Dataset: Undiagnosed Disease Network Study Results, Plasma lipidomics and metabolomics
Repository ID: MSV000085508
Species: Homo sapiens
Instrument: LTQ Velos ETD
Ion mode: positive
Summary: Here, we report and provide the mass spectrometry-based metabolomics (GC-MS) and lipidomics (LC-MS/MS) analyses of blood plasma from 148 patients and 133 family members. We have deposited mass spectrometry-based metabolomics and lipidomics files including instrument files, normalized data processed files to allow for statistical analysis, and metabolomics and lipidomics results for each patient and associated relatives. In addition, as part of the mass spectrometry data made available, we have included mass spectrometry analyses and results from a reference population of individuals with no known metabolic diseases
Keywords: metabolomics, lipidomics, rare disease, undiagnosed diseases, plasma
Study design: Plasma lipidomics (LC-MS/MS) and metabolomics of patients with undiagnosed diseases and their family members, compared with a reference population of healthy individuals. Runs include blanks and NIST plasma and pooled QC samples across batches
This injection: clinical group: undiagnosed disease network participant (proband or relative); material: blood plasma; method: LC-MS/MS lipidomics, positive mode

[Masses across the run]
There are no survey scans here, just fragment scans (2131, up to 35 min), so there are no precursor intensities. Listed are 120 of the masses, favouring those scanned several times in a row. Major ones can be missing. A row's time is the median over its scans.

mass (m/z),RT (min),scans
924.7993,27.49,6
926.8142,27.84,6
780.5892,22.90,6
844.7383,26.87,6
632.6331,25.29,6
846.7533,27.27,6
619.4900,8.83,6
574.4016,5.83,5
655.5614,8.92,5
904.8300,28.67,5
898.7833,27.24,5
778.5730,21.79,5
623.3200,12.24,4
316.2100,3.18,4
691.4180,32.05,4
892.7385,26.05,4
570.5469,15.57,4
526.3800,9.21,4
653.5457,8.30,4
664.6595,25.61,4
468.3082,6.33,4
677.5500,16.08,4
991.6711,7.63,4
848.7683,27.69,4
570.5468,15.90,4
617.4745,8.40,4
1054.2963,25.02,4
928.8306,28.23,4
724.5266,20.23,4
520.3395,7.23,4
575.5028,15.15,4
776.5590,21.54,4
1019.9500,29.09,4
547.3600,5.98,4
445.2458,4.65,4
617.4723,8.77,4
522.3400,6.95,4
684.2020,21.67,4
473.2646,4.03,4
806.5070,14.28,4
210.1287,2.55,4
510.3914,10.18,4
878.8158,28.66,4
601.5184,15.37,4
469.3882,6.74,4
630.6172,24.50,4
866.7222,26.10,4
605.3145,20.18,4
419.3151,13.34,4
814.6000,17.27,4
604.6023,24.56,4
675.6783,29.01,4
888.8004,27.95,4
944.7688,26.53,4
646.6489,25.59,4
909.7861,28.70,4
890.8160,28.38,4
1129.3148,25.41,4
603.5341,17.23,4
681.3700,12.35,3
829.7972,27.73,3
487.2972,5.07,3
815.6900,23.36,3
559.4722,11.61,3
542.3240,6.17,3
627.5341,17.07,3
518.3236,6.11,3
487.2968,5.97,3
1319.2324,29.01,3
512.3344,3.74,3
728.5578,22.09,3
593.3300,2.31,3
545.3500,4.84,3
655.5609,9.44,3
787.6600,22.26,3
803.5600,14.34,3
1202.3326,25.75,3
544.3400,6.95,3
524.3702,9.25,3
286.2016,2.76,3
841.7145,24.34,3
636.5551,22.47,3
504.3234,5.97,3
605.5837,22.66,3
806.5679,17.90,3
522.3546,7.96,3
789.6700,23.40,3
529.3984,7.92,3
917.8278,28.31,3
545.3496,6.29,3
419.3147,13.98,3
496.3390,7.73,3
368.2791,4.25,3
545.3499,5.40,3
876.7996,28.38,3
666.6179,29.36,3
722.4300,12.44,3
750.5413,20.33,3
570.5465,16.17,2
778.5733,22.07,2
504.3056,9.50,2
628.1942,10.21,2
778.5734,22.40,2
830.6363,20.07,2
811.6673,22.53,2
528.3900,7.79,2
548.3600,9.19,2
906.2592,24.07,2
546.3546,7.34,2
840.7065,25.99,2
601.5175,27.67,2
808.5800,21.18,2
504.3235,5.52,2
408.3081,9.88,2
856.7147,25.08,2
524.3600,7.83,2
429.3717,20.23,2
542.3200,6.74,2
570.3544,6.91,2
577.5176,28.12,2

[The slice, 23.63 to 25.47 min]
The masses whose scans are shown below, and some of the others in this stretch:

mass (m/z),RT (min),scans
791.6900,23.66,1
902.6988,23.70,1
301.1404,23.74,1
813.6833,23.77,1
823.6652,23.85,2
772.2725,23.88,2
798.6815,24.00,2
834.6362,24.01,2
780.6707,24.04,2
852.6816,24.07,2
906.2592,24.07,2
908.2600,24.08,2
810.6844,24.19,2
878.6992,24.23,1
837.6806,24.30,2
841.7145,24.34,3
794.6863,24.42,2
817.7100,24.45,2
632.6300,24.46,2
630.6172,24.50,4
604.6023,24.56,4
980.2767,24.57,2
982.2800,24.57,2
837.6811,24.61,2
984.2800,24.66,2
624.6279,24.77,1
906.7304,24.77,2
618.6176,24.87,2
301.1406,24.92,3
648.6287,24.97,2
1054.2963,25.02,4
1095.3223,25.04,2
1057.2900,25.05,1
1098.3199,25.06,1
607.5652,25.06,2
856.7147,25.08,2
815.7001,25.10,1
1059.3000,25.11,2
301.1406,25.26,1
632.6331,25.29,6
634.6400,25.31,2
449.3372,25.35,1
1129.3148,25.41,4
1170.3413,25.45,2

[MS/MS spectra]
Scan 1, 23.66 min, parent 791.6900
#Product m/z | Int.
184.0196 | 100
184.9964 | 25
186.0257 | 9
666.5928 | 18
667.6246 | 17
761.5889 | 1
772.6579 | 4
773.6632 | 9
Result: Ion formula probably C45H94N2O6P+. What was isolated is the M+2 isotope of that ion.

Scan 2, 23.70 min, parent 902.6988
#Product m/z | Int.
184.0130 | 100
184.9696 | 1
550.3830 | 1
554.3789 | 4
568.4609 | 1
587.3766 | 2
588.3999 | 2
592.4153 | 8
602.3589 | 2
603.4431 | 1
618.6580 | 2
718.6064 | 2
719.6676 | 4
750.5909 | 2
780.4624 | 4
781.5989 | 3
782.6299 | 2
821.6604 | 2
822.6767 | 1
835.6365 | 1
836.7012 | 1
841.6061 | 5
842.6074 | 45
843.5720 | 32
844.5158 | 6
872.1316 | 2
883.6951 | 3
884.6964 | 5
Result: Ion formula probably C54H97NO7P+. This scan alone may not settle the call.

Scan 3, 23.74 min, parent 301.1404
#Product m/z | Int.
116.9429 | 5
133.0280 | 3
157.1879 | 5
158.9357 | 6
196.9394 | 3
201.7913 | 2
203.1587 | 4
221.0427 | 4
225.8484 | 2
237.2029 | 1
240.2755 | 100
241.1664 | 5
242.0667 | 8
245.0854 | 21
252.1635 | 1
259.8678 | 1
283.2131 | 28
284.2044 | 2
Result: Ion formula C16H22NaO4+; adduct and structure open. Another ion of the same compound would help confirm this. Some main peaks are unassigned, so the spectrum may be mixed.

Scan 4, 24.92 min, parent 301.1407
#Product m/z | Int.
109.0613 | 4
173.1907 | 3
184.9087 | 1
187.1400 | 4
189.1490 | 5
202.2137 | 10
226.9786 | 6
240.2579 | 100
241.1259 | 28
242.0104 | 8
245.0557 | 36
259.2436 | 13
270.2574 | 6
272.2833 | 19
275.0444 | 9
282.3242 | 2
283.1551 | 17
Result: Ion formula C16H22NaO4+; adduct and structure open. Another ion of the same compound would help confirm this. Some main peaks are unassigned, so the spectrum may be mixed.

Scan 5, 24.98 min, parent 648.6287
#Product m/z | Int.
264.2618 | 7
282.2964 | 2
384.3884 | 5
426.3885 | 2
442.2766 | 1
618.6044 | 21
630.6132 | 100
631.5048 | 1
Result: Ion formula C42H82NO3+; adduct and structure open. This scan alone may not settle the call.

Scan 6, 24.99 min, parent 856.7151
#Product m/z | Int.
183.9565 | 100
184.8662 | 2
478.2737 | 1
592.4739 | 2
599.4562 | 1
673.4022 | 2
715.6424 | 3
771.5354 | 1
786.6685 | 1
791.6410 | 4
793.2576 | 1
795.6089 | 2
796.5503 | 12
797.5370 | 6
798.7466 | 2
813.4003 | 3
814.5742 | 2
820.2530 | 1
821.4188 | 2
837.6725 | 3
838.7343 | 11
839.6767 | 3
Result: Ion formula probably C50H99NO7P+. This scan alone may not settle the call.

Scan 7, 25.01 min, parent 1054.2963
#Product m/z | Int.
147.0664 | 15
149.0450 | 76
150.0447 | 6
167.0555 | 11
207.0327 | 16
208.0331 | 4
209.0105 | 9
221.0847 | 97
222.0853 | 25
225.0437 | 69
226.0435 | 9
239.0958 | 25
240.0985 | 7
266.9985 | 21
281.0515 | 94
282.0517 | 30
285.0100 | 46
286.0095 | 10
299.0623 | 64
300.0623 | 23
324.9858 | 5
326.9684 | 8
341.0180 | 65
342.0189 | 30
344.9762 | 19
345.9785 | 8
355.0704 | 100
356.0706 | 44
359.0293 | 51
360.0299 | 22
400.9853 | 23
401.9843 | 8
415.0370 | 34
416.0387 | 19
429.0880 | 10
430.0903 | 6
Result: By mass alone: 149.0450 C5H9O5+, 147.0664 C7H7N4+.

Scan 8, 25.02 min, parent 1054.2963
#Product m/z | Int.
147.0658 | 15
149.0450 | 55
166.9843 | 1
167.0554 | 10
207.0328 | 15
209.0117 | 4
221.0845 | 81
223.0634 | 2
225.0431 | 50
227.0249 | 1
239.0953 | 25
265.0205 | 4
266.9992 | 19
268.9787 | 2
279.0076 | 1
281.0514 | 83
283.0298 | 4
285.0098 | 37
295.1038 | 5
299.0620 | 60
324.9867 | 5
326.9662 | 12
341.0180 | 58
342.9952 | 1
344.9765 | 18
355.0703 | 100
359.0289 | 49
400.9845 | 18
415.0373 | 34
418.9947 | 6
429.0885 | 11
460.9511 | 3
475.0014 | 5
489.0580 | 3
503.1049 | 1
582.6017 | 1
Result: By mass alone: 149.0450 C5H9O5+, 147.0658 C6H11O4+.

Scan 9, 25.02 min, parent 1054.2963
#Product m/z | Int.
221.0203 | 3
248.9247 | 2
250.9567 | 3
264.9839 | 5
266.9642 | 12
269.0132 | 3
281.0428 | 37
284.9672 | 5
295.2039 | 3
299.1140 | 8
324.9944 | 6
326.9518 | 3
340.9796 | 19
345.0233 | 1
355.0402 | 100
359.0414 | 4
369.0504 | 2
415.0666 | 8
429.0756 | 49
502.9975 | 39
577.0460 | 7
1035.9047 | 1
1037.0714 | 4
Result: Likely siloxane background ion. This scan alone may not settle the call.

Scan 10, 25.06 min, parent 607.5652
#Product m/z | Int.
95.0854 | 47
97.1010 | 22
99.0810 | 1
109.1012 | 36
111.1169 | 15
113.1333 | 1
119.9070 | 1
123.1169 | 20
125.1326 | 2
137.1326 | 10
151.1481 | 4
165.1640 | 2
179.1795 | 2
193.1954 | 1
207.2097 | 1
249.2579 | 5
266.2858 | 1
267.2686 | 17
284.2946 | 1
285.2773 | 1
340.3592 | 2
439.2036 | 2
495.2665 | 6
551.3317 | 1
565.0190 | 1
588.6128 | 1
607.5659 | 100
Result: Ion formula C39H75O4+; adduct and structure open.
Fragment ions: 607.5659 C39H75O4+ precursor; 267.2686 C18H35O+; 249.2579 C18H33+; 151.1481 C11H19+; 137.1326 C10H17+; 125.1326 C9H17+; 123.1169 C9H15+; 111.1169 C8H15+; 109.1012 C8H13+; 97.1010 C7H13+; 95.0854 C7H11+

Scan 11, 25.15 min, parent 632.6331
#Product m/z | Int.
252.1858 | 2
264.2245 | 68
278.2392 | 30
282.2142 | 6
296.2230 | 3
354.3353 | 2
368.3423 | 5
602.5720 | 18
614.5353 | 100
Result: Ion formula C42H82NO2+; adduct and structure open. This scan alone may not settle the call. Some main peaks are unassigned, so the spectrum may be mixed.

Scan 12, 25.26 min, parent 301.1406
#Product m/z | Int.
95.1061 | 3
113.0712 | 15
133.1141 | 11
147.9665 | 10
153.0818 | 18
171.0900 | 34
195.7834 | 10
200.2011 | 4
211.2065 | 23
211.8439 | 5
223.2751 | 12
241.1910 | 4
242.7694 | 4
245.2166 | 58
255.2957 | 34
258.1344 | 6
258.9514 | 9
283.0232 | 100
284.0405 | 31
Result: Ion formula C16H22NaO4+; adduct and structure open. Another ion of the same compound would help confirm this. Some main peaks are unassigned, so the spectrum may be mixed.

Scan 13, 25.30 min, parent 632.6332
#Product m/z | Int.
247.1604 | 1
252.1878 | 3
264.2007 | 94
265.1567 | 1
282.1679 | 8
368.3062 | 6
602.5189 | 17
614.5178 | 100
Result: Likely inorganic or metal-containing ion. This scan alone may not settle the call.

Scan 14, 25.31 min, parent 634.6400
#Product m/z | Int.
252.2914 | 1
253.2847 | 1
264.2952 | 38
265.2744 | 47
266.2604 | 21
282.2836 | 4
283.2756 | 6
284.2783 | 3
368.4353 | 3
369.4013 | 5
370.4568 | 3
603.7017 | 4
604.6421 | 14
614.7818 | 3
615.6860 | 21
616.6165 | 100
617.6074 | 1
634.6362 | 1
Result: A weak lead: Cer 42:1;O2, C42H83NO3, [M+H-H2O]+. What was isolated is the M+2 isotope of that ion.

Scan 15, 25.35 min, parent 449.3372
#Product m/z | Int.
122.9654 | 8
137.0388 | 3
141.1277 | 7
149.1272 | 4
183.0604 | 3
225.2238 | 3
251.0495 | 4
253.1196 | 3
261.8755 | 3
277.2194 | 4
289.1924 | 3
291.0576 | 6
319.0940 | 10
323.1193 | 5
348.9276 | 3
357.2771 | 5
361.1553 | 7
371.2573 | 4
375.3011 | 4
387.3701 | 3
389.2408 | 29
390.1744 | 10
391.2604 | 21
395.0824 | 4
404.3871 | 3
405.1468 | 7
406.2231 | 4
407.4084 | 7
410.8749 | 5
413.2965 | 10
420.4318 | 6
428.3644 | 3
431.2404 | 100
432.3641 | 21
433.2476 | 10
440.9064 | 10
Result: Ion formula probably C26H45N2O4+. This scan alone may not settle the call. Some main peaks are unassigned, so the spectrum may be mixed.

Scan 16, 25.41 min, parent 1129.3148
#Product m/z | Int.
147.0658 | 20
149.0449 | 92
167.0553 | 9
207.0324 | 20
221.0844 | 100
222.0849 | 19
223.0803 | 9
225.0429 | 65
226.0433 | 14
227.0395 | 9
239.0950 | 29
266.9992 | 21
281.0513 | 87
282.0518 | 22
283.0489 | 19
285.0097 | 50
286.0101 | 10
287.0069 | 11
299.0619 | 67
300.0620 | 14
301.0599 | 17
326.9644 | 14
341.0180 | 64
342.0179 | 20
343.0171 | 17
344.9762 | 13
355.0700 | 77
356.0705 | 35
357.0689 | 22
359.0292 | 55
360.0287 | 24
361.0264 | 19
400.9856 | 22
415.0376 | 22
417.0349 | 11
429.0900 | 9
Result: By mass alone: 149.0449 C5H9O5+, 147.0658 C6H11O4+.

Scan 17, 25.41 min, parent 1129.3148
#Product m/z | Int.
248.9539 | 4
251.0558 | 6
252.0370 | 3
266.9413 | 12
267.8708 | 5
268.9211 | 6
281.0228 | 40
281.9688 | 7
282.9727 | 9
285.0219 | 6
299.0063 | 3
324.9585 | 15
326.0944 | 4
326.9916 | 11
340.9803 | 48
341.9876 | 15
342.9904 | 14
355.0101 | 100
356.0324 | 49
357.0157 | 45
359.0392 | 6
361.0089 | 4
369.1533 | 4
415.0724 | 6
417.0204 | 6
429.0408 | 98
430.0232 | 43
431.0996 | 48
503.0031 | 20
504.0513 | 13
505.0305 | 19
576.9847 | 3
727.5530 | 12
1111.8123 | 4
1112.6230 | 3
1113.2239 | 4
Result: Likely siloxane background ion. This scan alone may not settle the call.

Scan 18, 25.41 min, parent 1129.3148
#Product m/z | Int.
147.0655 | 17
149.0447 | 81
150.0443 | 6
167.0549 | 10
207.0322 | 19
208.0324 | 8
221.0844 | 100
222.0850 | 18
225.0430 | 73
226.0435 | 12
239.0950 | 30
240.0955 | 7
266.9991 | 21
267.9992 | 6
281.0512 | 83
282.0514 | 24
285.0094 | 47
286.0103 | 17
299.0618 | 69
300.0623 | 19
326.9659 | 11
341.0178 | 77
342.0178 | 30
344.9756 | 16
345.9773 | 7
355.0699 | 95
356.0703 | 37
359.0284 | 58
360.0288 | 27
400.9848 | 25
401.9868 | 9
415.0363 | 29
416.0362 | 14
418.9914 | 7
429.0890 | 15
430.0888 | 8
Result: By mass alone: 149.0447 C5H9O5+, 147.0655 C6H11O4+.

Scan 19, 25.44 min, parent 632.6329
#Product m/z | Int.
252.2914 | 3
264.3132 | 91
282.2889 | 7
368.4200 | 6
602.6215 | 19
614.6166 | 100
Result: Ion formula probably C42H82NO2+. This scan alone may not settle the call.

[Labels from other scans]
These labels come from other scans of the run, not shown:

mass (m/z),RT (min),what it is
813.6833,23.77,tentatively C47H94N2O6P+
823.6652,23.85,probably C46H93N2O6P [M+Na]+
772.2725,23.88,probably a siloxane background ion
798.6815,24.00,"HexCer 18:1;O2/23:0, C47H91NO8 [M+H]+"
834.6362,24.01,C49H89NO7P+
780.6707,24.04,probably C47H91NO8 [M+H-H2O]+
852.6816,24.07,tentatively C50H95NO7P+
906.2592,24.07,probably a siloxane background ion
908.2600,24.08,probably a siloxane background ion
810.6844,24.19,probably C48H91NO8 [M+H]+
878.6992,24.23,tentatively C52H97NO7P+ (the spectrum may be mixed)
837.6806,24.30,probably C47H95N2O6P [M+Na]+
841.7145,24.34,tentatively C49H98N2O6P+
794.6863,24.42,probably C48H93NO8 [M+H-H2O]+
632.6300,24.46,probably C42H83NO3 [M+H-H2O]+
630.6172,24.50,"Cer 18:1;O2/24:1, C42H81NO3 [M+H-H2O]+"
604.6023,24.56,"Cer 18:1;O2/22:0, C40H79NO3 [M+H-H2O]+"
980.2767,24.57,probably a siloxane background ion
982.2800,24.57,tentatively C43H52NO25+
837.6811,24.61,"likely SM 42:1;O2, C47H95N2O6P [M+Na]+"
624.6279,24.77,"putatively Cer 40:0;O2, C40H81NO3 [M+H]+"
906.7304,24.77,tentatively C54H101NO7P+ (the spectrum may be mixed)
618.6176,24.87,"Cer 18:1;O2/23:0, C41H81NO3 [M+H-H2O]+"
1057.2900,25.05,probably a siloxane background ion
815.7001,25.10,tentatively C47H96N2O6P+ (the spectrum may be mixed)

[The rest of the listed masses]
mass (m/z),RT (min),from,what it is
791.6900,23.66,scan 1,perhaps an isotope peak of C45H94N2O6P+
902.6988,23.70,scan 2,tentatively C54H97NO7P+
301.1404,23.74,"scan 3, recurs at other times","probably C16H22NaO4+ (the spectrum may be mixed) (perhaps background, or a peak's tail)"
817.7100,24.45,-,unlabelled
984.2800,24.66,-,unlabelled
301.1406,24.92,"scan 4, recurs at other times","probably C16H22NaO4+ (the spectrum may be mixed) (perhaps background, or a peak's tail)"
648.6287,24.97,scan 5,probably C42H82NO3+
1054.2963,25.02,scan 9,probably a siloxane background ion
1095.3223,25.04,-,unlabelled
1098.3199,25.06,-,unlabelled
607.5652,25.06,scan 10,C39H75O4+
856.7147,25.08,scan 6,tentatively C50H99NO7P+
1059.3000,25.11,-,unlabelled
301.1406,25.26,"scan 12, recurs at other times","probably C16H22NaO4+ (the spectrum may be mixed) (perhaps background, or a peak's tail)"
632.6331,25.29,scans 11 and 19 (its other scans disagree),probably C42H82NO2+ (the spectrum may be mixed)
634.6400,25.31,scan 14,perhaps an isotope peak of C42H82NO2+
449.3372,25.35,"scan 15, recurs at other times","tentatively C26H45N2O4+ (the spectrum may be mixed) (perhaps background, or a peak's tail)"
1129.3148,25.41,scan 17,probably a siloxane background ion
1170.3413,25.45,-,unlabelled